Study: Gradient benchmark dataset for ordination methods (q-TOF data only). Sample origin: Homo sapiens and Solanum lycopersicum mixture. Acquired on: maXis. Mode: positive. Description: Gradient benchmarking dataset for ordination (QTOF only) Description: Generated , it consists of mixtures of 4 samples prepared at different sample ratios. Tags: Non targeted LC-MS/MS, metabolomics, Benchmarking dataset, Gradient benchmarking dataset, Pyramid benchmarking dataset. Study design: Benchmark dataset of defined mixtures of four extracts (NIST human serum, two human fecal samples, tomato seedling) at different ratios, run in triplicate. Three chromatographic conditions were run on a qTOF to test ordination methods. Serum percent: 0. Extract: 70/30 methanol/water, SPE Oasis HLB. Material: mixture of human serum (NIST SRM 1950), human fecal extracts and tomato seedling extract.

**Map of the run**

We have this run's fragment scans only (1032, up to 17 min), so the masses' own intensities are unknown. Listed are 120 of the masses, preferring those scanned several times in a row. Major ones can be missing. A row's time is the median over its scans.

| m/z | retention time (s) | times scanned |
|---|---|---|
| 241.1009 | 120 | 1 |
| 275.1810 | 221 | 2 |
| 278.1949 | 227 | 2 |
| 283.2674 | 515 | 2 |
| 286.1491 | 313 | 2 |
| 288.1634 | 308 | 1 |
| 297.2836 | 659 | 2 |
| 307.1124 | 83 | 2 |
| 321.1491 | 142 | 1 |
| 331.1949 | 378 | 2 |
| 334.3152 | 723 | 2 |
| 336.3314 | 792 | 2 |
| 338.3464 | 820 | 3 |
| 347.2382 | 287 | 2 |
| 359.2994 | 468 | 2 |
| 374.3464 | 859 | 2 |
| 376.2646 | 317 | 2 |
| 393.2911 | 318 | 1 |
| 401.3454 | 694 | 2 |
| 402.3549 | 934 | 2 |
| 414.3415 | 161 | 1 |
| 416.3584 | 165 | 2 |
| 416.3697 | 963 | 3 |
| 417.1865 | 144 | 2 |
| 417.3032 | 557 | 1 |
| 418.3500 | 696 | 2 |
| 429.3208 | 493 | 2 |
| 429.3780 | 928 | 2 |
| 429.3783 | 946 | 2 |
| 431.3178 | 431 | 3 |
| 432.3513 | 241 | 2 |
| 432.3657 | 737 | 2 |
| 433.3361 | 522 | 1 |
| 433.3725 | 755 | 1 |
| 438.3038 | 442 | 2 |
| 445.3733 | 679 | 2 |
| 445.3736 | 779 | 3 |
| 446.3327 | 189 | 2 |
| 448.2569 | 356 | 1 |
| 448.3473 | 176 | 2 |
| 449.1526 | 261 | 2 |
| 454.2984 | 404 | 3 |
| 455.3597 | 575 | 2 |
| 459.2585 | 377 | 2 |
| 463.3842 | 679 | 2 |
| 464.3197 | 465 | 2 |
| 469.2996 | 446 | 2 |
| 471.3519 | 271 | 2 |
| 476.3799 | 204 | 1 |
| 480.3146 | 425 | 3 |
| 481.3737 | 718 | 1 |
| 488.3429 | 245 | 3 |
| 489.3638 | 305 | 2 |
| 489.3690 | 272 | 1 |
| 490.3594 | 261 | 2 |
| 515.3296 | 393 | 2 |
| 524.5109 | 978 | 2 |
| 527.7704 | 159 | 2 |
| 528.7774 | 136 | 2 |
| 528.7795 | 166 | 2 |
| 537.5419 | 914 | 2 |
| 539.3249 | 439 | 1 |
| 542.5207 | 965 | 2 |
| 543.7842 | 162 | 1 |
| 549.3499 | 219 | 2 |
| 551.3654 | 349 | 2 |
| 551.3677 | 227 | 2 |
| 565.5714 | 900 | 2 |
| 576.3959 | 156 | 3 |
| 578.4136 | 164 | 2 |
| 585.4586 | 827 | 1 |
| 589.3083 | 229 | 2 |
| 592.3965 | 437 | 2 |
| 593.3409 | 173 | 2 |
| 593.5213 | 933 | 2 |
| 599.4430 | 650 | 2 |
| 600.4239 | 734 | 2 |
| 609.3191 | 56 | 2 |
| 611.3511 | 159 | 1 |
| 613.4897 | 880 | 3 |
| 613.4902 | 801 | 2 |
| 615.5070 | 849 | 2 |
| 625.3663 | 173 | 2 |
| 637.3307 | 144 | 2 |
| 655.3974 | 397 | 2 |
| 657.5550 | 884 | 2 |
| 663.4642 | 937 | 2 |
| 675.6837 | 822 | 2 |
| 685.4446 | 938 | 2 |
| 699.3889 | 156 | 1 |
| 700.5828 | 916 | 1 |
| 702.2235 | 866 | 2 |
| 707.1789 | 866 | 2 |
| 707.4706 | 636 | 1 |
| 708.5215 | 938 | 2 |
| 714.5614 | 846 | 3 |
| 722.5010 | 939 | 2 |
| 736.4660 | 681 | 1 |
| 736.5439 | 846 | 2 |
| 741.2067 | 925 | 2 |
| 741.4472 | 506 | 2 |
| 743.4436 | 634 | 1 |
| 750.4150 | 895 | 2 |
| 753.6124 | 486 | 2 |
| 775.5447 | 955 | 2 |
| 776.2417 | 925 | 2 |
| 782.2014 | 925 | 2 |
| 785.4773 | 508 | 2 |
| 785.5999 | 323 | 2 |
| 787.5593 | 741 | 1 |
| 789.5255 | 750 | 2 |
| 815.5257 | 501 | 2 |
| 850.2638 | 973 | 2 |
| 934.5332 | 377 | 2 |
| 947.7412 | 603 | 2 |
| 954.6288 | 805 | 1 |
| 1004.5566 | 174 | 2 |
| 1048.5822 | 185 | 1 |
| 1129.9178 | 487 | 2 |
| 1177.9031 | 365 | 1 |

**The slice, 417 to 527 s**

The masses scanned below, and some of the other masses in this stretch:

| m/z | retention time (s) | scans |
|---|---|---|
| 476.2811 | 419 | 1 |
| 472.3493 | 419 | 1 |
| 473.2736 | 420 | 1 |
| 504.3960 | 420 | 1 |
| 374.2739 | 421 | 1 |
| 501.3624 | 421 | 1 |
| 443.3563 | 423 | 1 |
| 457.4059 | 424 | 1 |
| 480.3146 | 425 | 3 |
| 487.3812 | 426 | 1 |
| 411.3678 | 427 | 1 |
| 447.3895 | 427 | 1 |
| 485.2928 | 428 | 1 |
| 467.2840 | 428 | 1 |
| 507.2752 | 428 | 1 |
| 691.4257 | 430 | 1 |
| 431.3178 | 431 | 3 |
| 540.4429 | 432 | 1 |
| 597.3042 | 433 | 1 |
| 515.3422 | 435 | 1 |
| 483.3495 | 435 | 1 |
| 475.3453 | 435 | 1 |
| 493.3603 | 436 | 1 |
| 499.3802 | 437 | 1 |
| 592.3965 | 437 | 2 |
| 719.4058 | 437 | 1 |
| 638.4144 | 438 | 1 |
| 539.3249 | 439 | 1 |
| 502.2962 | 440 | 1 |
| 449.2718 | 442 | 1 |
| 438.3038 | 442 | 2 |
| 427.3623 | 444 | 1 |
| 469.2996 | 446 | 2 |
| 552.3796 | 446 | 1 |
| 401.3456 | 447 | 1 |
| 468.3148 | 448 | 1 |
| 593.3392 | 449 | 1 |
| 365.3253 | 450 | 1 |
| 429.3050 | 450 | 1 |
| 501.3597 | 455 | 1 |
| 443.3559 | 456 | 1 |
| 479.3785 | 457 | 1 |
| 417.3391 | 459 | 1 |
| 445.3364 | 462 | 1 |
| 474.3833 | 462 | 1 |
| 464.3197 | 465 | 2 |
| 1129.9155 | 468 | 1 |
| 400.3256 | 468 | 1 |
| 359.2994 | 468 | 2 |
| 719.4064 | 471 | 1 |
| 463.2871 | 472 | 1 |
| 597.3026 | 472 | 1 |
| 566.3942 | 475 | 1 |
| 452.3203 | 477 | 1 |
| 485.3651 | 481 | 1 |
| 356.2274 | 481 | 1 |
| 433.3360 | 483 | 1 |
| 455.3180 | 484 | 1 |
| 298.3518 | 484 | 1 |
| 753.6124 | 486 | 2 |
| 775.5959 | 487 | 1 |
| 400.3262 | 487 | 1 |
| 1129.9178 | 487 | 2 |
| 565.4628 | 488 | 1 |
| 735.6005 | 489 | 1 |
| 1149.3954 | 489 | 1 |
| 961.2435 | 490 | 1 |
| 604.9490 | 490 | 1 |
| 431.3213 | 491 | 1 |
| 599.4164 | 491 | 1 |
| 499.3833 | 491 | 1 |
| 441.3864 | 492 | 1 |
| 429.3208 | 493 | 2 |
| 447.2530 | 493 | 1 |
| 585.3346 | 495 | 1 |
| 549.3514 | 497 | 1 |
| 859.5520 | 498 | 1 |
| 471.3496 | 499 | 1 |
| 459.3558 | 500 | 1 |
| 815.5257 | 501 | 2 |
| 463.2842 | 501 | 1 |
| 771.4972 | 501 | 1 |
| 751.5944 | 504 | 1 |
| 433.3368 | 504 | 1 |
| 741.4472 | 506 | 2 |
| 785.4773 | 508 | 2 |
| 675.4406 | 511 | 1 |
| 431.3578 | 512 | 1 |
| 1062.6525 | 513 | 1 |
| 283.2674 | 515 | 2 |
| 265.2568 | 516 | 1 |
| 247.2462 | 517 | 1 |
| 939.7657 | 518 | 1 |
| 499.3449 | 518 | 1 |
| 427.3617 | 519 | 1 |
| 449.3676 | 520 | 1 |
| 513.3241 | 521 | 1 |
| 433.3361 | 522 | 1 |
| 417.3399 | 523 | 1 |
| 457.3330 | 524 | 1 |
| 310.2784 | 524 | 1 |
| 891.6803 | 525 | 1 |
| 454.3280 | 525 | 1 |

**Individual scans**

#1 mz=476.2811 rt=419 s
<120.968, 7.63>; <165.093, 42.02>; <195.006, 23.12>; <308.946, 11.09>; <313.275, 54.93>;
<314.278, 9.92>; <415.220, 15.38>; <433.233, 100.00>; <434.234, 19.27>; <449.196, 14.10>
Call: A weak lead: LPE 16:0, C21H44NO7P, [M+Na]+. Confidence 0.56.

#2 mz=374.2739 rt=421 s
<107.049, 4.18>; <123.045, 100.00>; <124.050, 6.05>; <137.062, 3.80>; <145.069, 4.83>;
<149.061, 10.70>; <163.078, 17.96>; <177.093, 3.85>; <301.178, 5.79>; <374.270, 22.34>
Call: Composition C23H36NO3+; not identified further. Confidence 1.00. Class: Phenols.

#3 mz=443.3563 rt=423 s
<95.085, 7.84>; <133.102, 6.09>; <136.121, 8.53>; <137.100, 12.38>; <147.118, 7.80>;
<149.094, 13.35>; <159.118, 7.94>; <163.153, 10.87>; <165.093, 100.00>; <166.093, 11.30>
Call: Best ion formula, uncertain: C29H47O3+. A better scan would help confirm this. Much of the strong signal is not assigned to this ion.

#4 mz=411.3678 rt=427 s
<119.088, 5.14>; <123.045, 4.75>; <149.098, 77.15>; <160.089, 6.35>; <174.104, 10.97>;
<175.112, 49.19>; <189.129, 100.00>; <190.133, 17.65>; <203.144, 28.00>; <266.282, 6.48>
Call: Tentatively CC(C)=CCCC(C)CCCC(C)=CCCC1(C)CCc2cc(C)c(C)c(C)c2O1 or a related isomer (C29H46O, [M+H]+). Confidence 0.51. Class: Prenol lipids.
Structure candidates, most likely first: CC(C)=CCCC(C)CCCC(C)=CCCC1(C)CCc2cc(C)c(C)c(C)c2O1 as [M+H]+ (0.09); CC(C)=CCCC(C)CCCC(C)CCCC1(C)CCc2c(C)c(O)c(C)c(C)c2O1 as [M+H-H2O]+ (0.06); CC(C)=CCCC(C)CCCC(C)=CCCC1(C)CCc2c(C)cc(C)c(C)c2O1 as [M+H]+ (in silico) (0.03); other (0.82)

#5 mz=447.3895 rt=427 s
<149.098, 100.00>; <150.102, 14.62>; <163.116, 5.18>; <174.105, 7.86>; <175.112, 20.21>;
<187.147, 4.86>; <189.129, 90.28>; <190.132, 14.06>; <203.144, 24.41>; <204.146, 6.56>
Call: Ion C29H51O3+, likely [M+H]+ of C29H50O3; structure open. Confidence 0.94. Class: Prenol lipids.
Structure candidates for C29H50O3 [M+H]+, most likely first: 13-hydroxy-alpha-tocopherol, Cc1c(C)c2c(c(C)c1O)CCC(C)(CCCC(C)CCCC(C)CCCC(C)CO)O2 (0.07); Cc1c(C)c2c(c(C)c1O)CCC(C)(CCCC(C)CCCC(C)CCCC(C)(C)O)O2 (0.05); Tocopherylquinone, CC1=C(C)C(=O)C(CCC(C)(O)CCCC(C)CCCC(C)CCCC(C)C)=C(C)C1=O (0.03); other (0.85)

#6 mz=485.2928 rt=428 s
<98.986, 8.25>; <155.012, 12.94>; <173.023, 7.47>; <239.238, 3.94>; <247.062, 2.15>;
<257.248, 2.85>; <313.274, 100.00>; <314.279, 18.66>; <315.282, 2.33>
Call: A weak lead: LPG 16:0, C22H45O9P, [M+H]+. Another ion of the same compound would help confirm this. Confidence 0.52.

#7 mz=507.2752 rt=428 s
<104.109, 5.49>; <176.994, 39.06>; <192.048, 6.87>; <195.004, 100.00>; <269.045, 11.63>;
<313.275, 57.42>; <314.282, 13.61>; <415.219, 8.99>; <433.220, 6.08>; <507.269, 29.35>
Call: Elutes with scan 6, and together they fit one molecule, C22H45O9P, as [M+H]+ there and [M+Na]+ here. Likely the lipid LPG 16:0 (C22H45O9P, [M+Na]+). Confidence 0.89.

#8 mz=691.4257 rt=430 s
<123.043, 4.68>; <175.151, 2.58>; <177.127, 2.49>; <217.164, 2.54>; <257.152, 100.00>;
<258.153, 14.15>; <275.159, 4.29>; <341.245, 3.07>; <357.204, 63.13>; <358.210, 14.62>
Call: Best ion formula, uncertain: C40H60NaO8+. Confidence 0.82. Class: Prenol lipids.

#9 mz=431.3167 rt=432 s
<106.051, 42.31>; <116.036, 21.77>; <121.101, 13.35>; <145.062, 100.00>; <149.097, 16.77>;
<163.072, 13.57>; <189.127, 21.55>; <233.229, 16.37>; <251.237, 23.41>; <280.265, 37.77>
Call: Tentatively N-3-hydroxy-13-methyl-hexadecanoyl glycyl-serine, CC(C)CCCCCCCCCCCC(O)CC(=O)NCC(=O)NC(CO)C(=O)O or a related isomer (C22H42N2O6, [M+H]+). Confidence 0.63. Class: Carboxylic acids and derivatives.

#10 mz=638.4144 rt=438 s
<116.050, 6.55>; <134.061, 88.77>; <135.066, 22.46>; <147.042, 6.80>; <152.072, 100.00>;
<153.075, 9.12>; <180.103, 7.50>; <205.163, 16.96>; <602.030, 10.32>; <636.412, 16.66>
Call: Tentatively CNc1ccccc1C(=O)OC1CC2(C)C(O)CC3(C)C(C(=O)CC4C5(C)CCC(O)C(C)(CO)C5CCC43C)C2CC1(C)C=O or a related isomer (C38H55NO7, [M+H]+). Confidence 0.52.
Structure candidates for C38H55NO7 [M+H]+, most likely first: CNc1ccccc1C(=O)OC1CC2(C)C(O)CC3(C)C(C(=O)CC4C5(C)CCC(O)C(C)(CO)C5CCC43C)C2CC1(C)C=O (0.25); CNc1ccccc1C(=O)OC1CC2(C)C(O)CC3(C)C4(C)CCC5C(C)(CO)C(O)CCC5(C)C4CC4OC43C2CC1(C)C=O (0.18); other (0.57)

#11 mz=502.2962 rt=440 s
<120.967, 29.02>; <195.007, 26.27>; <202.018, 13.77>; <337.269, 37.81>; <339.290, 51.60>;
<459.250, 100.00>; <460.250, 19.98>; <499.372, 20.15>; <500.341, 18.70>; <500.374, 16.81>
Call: Precursor loses C3H6 to 460.250. A weak lead: LPE 18:1, C23H46NO7P, [M+Na]+. A better scan would help confirm this. Confidence 0.64.

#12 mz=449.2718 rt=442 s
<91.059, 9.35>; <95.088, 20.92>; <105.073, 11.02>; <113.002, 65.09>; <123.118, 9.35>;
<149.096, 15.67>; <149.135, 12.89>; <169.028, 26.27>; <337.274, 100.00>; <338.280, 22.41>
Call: Tentatively CCCCCC=CCC=CCCCCCCCC(=O)OCC(O)COP(=O)(O)OC or a related isomer (C22H41O7P, [M+H]+). Confidence 0.52. Class: Glycerophospholipids.
Structure candidates for C22H41O7P [M+H]+, most likely first: CCCCCC=CCC=CCCCCCCCC(=O)OCC(O)COP(=O)(O)OC (0.25); CCCCCC=CCC=CCCCCCCCC(=O)OC(CO)COP(=O)(O)OC (in silico) (0.05); other (0.70)

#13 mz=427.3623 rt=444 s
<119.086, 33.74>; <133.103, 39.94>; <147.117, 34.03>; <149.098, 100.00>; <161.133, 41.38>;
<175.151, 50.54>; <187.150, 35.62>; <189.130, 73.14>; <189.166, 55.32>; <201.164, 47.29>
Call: Ion C29H47O2+, likely [M+H]+ of C29H46O2; structure open. Confidence 0.81.

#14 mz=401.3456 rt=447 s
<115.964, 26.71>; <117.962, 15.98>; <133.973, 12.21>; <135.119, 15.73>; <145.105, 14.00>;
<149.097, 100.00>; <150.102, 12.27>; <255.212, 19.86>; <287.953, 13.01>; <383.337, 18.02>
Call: Precursor loses H2O to 383.337. Best ion formula, uncertain: C27H45O2+. A better scan would help confirm this.

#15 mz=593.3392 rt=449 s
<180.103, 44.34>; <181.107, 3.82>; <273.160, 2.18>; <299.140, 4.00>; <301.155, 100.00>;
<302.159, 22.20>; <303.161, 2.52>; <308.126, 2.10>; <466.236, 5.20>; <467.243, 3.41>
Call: Ion C33H45N4O6+, likely [M+H]+ of C33H44N4O6; structure open. Confidence 0.73. Class: Tetrapyrroles and derivatives. A better scan would help confirm this.
Structure candidates for C33H44N4O6 [M+H]+, most likely first: Urobilinogen, CCC1=C(C)C(Cc2[nH]c(Cc3[nH]c(CC4NC(=O)C(C)=C4CC)c(C)c3CCC(=O)O)c(CCC(=O)O)c2C)NC1=O (0.42); other (0.58)

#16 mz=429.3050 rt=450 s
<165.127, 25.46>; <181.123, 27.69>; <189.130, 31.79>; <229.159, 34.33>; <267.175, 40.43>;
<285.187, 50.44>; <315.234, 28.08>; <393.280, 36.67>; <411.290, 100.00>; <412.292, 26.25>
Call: Precursor loses 2 H2O to 393.280. Best ion formula, uncertain: C27H41O4+. A better scan would help confirm this. Confidence 0.76.

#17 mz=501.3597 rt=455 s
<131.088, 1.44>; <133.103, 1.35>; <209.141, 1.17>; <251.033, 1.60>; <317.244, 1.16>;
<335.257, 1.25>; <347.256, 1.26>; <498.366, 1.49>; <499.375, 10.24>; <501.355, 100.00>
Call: Best ion formula, uncertain: C29H50NaO5+. Another ion of the same compound would help confirm this.

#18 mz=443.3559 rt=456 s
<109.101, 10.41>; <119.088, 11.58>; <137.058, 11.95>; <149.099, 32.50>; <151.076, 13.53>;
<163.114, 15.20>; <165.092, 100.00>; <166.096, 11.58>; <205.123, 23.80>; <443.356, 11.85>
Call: Composition C29H47O3+; not identified further. A better scan would help confirm this. Confidence 0.93.

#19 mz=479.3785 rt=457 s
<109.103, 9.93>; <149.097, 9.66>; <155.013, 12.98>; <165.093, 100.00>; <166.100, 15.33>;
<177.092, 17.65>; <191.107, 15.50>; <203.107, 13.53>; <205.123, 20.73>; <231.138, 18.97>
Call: Ion C29H51O5+, likely [M+H]+ of C29H50O5; structure open. Confidence 0.86. Class: Prenol lipids. A better scan would help confirm this.
Structure candidates for C29H50O5 [M+H]+, most likely first: Cc1c(C)c2c(c(C)c1O)CCC(C)(CCCC(C)CCCC(C)(O)CCC(O)C(C)(C)O)O2 (0.24); Cc1c(C)c2c(c(C)c1O)CCC(C)(CCCC(CO)CCCC(CO)CCCC(C)CO)O2 (0.08); CCC(O)C(O)CCC(C)(O)CCCC(C)CCCC1(C)CCc2c(C)c(O)c(C)c(C)c2O1 (0.06); other (0.62)

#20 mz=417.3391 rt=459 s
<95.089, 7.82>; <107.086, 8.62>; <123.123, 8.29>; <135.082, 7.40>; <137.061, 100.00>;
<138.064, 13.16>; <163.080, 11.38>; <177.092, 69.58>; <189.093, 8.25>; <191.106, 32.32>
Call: Best ion formula, uncertain: C27H45O3+. Confidence 0.52.

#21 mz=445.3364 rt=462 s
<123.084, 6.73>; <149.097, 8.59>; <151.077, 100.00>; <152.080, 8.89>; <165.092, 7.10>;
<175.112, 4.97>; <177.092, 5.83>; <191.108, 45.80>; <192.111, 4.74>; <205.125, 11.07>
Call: Ion C28H45O4+, likely [M+H]+ of C28H44O4; structure open. Confidence 0.86. Class: Prenol lipids.

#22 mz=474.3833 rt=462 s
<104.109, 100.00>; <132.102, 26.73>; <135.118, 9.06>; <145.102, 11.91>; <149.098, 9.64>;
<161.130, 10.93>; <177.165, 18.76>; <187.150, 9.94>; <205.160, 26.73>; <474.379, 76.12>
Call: Best ion formula, uncertain: C26H52NO6+. A better scan would help confirm this.

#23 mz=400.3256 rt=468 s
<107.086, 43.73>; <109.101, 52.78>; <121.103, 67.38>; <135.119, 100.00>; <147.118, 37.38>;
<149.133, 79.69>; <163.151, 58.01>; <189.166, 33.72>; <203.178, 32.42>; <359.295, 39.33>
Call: Best ion formula, uncertain: C26H42NO2+. Confidence 0.90. Class: Steroids and steroid derivatives. A better scan would help confirm this.

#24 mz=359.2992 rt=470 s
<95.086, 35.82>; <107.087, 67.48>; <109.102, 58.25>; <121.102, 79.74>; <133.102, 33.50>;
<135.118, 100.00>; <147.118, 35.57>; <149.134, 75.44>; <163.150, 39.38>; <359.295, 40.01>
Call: [M+H-H2O]+ of C24H40O3; best candidate, uncertain: Lithocholic acid, CC(CCC(=O)O)C1CCC2C3CCC4CC(O)CCC4(C)C3CCC12C. Confidence 0.59. Class: Steroids and steroid derivatives.
Structure candidates for C24H40O3 [M+H-H2O]+, most likely first: Lithocholic acid, CC(CCC(=O)O)C1CCC2C3CCC4CC(O)CCC4(C)C3CCC12C (0.59); CC(CCC(=O)O)C1CCC2C3CCC4CCCC(O)C4(C)C3CCC12C (0.04); 7alpha-Hydroxy-5beta-cholan-24-oic Acid, CC(CCC(=O)O)C1CCC2C3C(O)CC4CCCCC4(C)C3CCC12C (0.03); other (0.34)

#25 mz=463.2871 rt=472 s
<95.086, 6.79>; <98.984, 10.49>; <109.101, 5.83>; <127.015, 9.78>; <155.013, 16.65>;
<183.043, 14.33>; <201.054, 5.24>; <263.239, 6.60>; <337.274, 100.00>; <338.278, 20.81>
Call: Best ion formula, uncertain: C23H44O7P+. A better scan would help confirm this. Confidence 0.53.
Structure candidates for C23H43O7P [M+H]+, most likely first: CCCCCC=CCC=CCCCCCCCC(=O)OCC(O)COP(=O)(O)OCC (0.18); other (0.82)

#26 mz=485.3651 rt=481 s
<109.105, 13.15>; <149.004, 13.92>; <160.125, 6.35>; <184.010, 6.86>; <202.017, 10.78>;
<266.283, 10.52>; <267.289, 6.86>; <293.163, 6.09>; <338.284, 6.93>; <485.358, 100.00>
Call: Best ion formula, uncertain: C31H49O4+. A better scan would help confirm this.

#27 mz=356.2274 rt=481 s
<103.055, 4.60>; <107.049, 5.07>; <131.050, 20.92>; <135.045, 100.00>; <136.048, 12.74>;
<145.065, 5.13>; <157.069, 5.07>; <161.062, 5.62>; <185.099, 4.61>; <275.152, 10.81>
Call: Best ion formula, uncertain: C19H34NO3S+. Confidence 0.65.

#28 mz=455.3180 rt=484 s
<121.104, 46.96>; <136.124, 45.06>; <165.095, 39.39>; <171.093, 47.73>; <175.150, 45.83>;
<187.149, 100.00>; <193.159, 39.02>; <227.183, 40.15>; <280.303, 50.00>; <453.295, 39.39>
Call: Best ion formula, uncertain: C29H43O4+. A better scan would help confirm this.

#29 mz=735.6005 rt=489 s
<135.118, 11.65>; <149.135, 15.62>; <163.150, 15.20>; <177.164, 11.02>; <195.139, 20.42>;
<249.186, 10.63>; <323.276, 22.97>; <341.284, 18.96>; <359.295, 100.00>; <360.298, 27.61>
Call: Tentatively CC(CCC(=O)OC1CCC2(C)C(CCC3C2CCC2(C)C(C(C)CCC(=O)O)CCC32)C1)C1CCC2C3CCC4CC(O)CCC4(C)C3CCC12C or a related isomer (C48H78O5, [M+H]+). Confidence 0.51. Class: Steroids and steroid derivatives.
Structure candidates for C48H78O5 [M+H]+, most likely first: CC(CCC(=O)OC1CCC2(C)C(CCC3C2CCC2(C)C(C(C)CCC(=O)O)CCC32)C1)C1CCC2C3CCC4CC(O)CCC4(C)C3CCC12C (0.25); CC(CCC(=O)OC(=O)CCC(C)C1CCC2C3CCC4CC(O)CCC4(C)C3CCC12C)C1CCC2C3CCC4CC(O)CCC4(C)C3CCC12C (0.04); other (0.71)

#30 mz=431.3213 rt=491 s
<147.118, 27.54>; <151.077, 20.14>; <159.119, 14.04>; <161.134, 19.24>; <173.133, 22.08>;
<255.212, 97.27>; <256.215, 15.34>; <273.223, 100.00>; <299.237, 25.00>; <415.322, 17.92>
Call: Tentatively Hecogenin, CC1CCC2(OC1)OC1CC3C4CCC5CC(O)CCC5(C)C4CC(=O)C3(C)C1C2C or a related isomer (C27H42O4, [M+H]+). Confidence 0.64. Class: Steroids and steroid derivatives.
Structure candidates for C27H42O4 [M+H]+, most likely first: Hecogenin, CC1CCC2(OC1)OC1CC3C4CCC5CC(O)CCC5(C)C4CC(=O)C3(C)C1C2C (0.12); CC1CCC2(OC1)OC1CC3C4CCC5CCCCC5(C)C4CC(=O)C3(C)C1C2CO (0.11); CC1CCC2(OC1)OC1CC3C4CCC5CC(=O)CCC5(C)C4CCC3(C)C1C2(C)O (in silico) (0.03); other (0.74)

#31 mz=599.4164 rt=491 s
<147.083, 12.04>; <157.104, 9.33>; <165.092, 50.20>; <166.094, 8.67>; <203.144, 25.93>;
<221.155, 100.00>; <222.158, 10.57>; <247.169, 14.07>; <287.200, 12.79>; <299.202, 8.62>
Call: Best ion formula, uncertain: C40H55O4+. Confidence 0.76. Class: Prenol lipids.

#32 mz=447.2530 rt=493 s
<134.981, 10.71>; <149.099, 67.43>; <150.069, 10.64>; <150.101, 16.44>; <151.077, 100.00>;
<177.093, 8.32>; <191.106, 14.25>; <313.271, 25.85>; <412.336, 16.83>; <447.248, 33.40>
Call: Best ion formula, uncertain: C20H41NaO7P+. Another ion of the same compound would help confirm this. Much of the strong signal is not assigned to this ion.

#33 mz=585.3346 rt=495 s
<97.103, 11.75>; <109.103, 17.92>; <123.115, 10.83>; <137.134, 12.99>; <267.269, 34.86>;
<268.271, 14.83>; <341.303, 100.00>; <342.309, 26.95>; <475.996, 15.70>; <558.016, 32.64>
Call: Likely the lipid SQMG 18:0 (C27H52O11S, [M+H]+). Confidence 0.79.

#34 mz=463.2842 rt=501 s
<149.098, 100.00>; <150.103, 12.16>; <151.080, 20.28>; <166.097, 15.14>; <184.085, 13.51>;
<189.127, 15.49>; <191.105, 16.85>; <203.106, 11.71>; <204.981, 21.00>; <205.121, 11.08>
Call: Tentatively CCCCCC=CCC=CCCCCCCCC(=O)OCC(O)COP(=O)(O)OCC or a related isomer (C23H43O7P, [M+H]+). Confidence 0.51. Class: Glycerophospholipids. A better scan would help confirm this.
Structure candidates for C23H43O7P [M+H]+, most likely first: CCCCCC=CCC=CCCCCCCCC(=O)OCC(O)COP(=O)(O)OCC (0.33); CCCCCC=CCC=CCCCCCCCC(=O)OC(CO)COP(=O)(O)OCC (in silico) (0.04); other (0.63)

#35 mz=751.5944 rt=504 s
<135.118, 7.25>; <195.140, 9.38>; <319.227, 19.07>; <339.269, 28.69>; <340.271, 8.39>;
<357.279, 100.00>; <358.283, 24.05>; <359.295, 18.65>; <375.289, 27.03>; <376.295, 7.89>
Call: Ion C48H79O6+, likely [M+H]+ of C48H78O6; structure open. Confidence 0.82.
Structure candidates for C48H78O6 [M+H]+, most likely first: CC(CCC(=O)O)C1CCC2C3CCC4CC(OC(=O)CCC(C)C5CCC6C7CC(O)C8CC(O)CCC8(C)C7CCC56C)CCC4(C)C3CCC12C (0.12); CC(CCC(=O)OC1CCC2(C)C(CCC3C2CC(O)C2(C)C(C(C)CCC(=O)O)CCC32)C1)C1CCC2C3CCC4CC(O)CCC4(C)C3CCC12C (0.09); CC(CCC(=O)O)C1CCC2C3CCC4CC(OC(=O)CCC(C)C5CCC6C7CCC8CC(O)CCC8(C)C7CC(O)C56C)CCC4(C)C3CCC12C (0.08); CC(CCC(=O)OC1CCC2(C)C(C1)CC(O)C1C2CCC2(C)C(C(C)CCC(=O)O)CCC12)C1CCC2C3CCC4CC(O)CCC4(C)C3CCC12C (in silico) (0.06); CC(CCC(=O)O)C1CCC2C3CCC4CC(OC(=O)CCC(C)C5CCC6C7C(O)CC8CC(O)CCC8(C)C7CCC56C)CCC4(C)C3CCC12C (0.05); other (0.60)

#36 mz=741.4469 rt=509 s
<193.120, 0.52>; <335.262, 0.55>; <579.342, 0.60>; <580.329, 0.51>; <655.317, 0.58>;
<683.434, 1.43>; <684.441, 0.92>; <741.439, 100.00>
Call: Best ion formula, uncertain: C37H66NaO13+. Another ion of the same compound would help confirm this. Confidence 0.68.

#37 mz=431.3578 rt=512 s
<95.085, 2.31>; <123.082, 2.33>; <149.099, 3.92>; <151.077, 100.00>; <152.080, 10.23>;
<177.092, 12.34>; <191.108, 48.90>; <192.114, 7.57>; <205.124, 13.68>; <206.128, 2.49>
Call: Best ion formula, uncertain: C28H47O3+. Confidence 0.82. Class: Prenol lipids.
Structure candidates for C28H46O3 [M+H]+, most likely first: Cc1c(O)cc2c(c1C)OC(C)(CCCC(C)CCCC(C)CCCC(C)C=O)CC2 (in silico) (0.13); Cc1c(O)cc2c(c1C)OC(C)(CCCC(C)CCCC(C)CCC1OC1(C)C)CC2 (in silico) (0.04); other (0.83)

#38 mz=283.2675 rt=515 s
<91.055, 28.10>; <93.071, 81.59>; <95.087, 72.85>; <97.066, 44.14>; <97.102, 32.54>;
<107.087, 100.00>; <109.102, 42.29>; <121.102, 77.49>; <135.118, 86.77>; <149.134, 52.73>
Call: Ion C18H35O2+, likely [M+H]+ of C18H34O2; structure open. Confidence 0.87. Class: Fatty Acyls.

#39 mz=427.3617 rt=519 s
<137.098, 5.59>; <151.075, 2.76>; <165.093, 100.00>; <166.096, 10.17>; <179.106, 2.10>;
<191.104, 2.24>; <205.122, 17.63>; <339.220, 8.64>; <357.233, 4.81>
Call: Ion C29H47O2+, likely [M+H]+ of C29H46O2; structure open. Confidence 0.74. Class: Prenol lipids.

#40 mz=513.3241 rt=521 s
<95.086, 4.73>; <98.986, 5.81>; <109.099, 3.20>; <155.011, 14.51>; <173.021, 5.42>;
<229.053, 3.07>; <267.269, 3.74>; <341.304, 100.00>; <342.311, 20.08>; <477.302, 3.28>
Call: A weak lead: LPG 18:0, C24H49O9P, [M+H]+. Confidence 0.63.

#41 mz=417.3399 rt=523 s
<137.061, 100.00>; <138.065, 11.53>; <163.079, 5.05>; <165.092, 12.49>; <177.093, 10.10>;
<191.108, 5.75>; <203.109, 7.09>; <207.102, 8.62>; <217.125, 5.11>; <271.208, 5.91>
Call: Best ion formula, uncertain: C27H45O3+. A better scan would help confirm this. Confidence 0.81.

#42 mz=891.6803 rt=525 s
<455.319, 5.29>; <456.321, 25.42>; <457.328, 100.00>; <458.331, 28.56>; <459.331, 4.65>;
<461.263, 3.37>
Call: Best ion formula, uncertain: C54H92NaO8+. Confidence 0.73. Class: Steroids and steroid derivatives.
Structure candidates for C27H46O4 [2M+Na]+, most likely first: CC(CO)CCC1OC2CC3C4CC(O)C5CC(O)CCC5(C)C4CCC3(C)C2C1C (0.08); CC1C(CCC(C)(O)CO)OC2CC3C4CCC5CC(O)CCC5(C)C4CCC3(C)C21 (0.07); 5beta-Cholest-25-ene-3alpha,7alpha,12alpha,24-tetrol, C=C(C)C(O)CCC(C)C1CCC2C3C(O)CC4CC(O)CCC4(C)C3CC(O)C12C (0.05); other (0.80)

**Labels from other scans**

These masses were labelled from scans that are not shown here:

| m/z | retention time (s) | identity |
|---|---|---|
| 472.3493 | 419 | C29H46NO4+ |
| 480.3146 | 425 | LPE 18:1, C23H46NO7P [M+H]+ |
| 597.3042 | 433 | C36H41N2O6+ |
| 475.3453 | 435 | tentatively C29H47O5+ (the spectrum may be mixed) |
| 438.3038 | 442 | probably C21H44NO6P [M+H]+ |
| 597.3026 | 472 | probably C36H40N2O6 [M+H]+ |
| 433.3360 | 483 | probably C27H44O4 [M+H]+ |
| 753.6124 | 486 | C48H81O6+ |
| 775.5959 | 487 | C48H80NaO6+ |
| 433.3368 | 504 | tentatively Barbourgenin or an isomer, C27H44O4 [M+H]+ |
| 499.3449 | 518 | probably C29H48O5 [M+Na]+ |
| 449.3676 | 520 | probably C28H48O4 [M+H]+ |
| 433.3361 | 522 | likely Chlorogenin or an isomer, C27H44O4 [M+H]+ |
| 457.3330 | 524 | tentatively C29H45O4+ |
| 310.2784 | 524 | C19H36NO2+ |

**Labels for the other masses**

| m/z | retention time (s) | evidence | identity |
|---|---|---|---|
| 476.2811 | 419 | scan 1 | tentatively LPE 16:0, C21H44NO7P [M+Na]+ |
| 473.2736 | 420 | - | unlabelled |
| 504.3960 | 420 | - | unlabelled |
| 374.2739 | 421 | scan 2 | C23H36NO3+ |
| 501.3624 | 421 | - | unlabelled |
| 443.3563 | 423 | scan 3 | tentatively C29H47O3+ (the spectrum may be mixed) |
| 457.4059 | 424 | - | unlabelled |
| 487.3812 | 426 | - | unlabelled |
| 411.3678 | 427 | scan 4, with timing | tentatively CC(C)=CCCC(C)CCCC(C)=CCCC1(C)CCc2cc(C)c(C)c(C)c2O1 or an isomer, C29H46O [M+H]+, though it may just be [M+H-2H2O]+ of the molecule that gives 447.3895 (C29H50O3) |
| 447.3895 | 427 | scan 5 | probably C29H50O3 [M+H]+ |
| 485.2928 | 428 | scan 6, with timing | probably [M+H]+ of the molecule that gives 507.2752 (likely LPG 16:0) |
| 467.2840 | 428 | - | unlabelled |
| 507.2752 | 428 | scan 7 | likely LPG 16:0, C22H45O9P [M+Na]+ |
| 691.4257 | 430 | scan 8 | tentatively C40H60NaO8+ |
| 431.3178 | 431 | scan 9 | tentatively N-3-hydroxy-13-methyl-hexadecanoyl glycyl-serine or an isomer, C22H42N2O6 [M+H]+ |
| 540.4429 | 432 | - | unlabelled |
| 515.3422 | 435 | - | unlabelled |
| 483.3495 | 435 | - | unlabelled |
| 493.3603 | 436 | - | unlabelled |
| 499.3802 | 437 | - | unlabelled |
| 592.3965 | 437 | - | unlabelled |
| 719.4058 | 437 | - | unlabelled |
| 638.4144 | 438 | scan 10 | tentatively CNc1ccccc1C(=O)OC1CC2(C)C(O)CC3(C)C(C(=O)CC4C5(C)CCC(O)C(C)(CO)C5CCC43C)C2CC1(C)C=O or an isomer, C38H55NO7 [M+H]+ |
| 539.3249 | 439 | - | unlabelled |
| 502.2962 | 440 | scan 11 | tentatively LPE 18:1, C23H46NO7P [M+Na]+ |
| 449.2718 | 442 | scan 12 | tentatively CCCCCC=CCC=CCCCCCCCC(=O)OCC(O)COP(=O)(O)OC or an isomer, C22H41O7P [M+H]+ |
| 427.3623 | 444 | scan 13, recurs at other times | probably C29H46O2 [M+H]+ (perhaps background, or a peak's tail) |
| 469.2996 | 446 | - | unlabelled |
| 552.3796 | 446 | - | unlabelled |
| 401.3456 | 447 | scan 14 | tentatively C27H45O2+ |
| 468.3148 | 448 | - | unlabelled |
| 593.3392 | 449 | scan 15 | probably C33H44N4O6 [M+H]+ |
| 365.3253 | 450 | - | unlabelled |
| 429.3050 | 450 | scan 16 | tentatively C27H41O4+ |
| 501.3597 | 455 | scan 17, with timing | probably [M+Na]+ of the molecule that gives 479.3785 (C29H50O5) |
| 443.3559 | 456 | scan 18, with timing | probably [M+H-2H2O]+ of the molecule that gives 479.3785 (C29H50O5) |
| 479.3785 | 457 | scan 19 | probably C29H50O5 [M+H]+ |
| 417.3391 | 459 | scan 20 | tentatively C27H45O3+ |
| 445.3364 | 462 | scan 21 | probably C28H44O4 [M+H]+ |
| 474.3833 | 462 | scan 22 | tentatively C26H52NO6+ |
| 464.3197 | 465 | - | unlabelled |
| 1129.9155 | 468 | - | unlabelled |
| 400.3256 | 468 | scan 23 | tentatively C26H42NO2+ |
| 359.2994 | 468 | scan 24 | tentatively Lithocholic acid, C24H40O3 [M+H-H2O]+ |
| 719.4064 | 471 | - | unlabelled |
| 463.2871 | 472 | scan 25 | tentatively C23H44O7P+ |
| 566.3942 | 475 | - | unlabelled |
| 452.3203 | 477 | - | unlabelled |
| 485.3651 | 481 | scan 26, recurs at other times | tentatively C31H49O4+ (perhaps background, or a peak's tail) |
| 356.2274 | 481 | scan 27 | tentatively C19H34NO3S+ |
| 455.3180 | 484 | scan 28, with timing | tentatively C29H43O4+, though it may just be [M+Na]+ of the molecule that gives 433.3360 (C27H44O4) |
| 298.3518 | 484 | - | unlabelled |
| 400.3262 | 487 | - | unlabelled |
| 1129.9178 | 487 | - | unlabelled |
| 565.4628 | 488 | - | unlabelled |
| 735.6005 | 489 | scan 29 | tentatively CC(CCC(=O)OC1CCC2(C)C(CCC3C2CCC2(C)C(C(C)CCC(=O)O)CCC32)C1)C1CCC2C3CCC4CC(O)CCC4(C)C3CCC12C or an isomer, C48H78O5 [M+H]+ |
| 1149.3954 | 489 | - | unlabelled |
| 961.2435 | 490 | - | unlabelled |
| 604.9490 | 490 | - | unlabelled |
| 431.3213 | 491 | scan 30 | tentatively Hecogenin or an isomer, C27H42O4 [M+H]+ |
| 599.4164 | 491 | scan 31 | tentatively C40H55O4+ |
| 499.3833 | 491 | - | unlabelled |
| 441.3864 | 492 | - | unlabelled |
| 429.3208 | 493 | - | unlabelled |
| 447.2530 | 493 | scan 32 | tentatively C20H41NaO7P+ (the spectrum may be mixed) |
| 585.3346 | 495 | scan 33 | likely SQMG 18:0, C27H52O11S [M+H]+ |
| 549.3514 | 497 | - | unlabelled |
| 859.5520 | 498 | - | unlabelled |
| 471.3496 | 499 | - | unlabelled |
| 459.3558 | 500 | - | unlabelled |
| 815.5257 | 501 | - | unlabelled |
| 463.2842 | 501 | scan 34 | tentatively CCCCCC=CCC=CCCCCCCCC(=O)OCC(O)COP(=O)(O)OCC or an isomer, C23H43O7P [M+H]+ |
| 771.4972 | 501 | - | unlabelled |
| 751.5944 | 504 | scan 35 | probably C48H78O6 [M+H]+ |
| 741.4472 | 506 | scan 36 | tentatively C37H66NaO13+ |
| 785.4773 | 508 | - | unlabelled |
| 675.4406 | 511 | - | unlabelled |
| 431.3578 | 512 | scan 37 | tentatively C28H47O3+ |
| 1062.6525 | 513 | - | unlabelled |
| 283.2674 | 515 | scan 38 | probably C18H34O2 [M+H]+ |
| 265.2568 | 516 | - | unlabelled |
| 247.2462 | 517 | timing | probably [M+H-2H2O]+ of the molecule that gives 283.2674 (C18H34O2) |
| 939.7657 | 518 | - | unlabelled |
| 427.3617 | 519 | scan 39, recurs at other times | probably C29H46O2 [M+H]+ (perhaps background, or a peak's tail) |
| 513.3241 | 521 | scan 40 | tentatively LPG 18:0, C24H49O9P [M+H]+ |
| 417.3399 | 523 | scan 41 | tentatively C27H45O3+ |
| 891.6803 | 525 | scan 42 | tentatively C54H92NaO8+ |
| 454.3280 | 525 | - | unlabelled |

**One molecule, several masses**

- At 428 s, 2 masses probably come from one molecule, likely LPG 16:0 (C22H45O9P): 507.2752 [M+Na]+ and 485.2928 [M+H]+.
- At 457 s, 3 masses probably come from one molecule, C29H50O5: 479.3785 [M+H]+, 501.3597 [M+Na]+ and 443.3559 [M+H-2H2O]+.
- At 515 s, 2 masses probably come from one molecule, C18H34O2: 283.2674 [M+H]+ and 247.2462 [M+H-2H2O]+.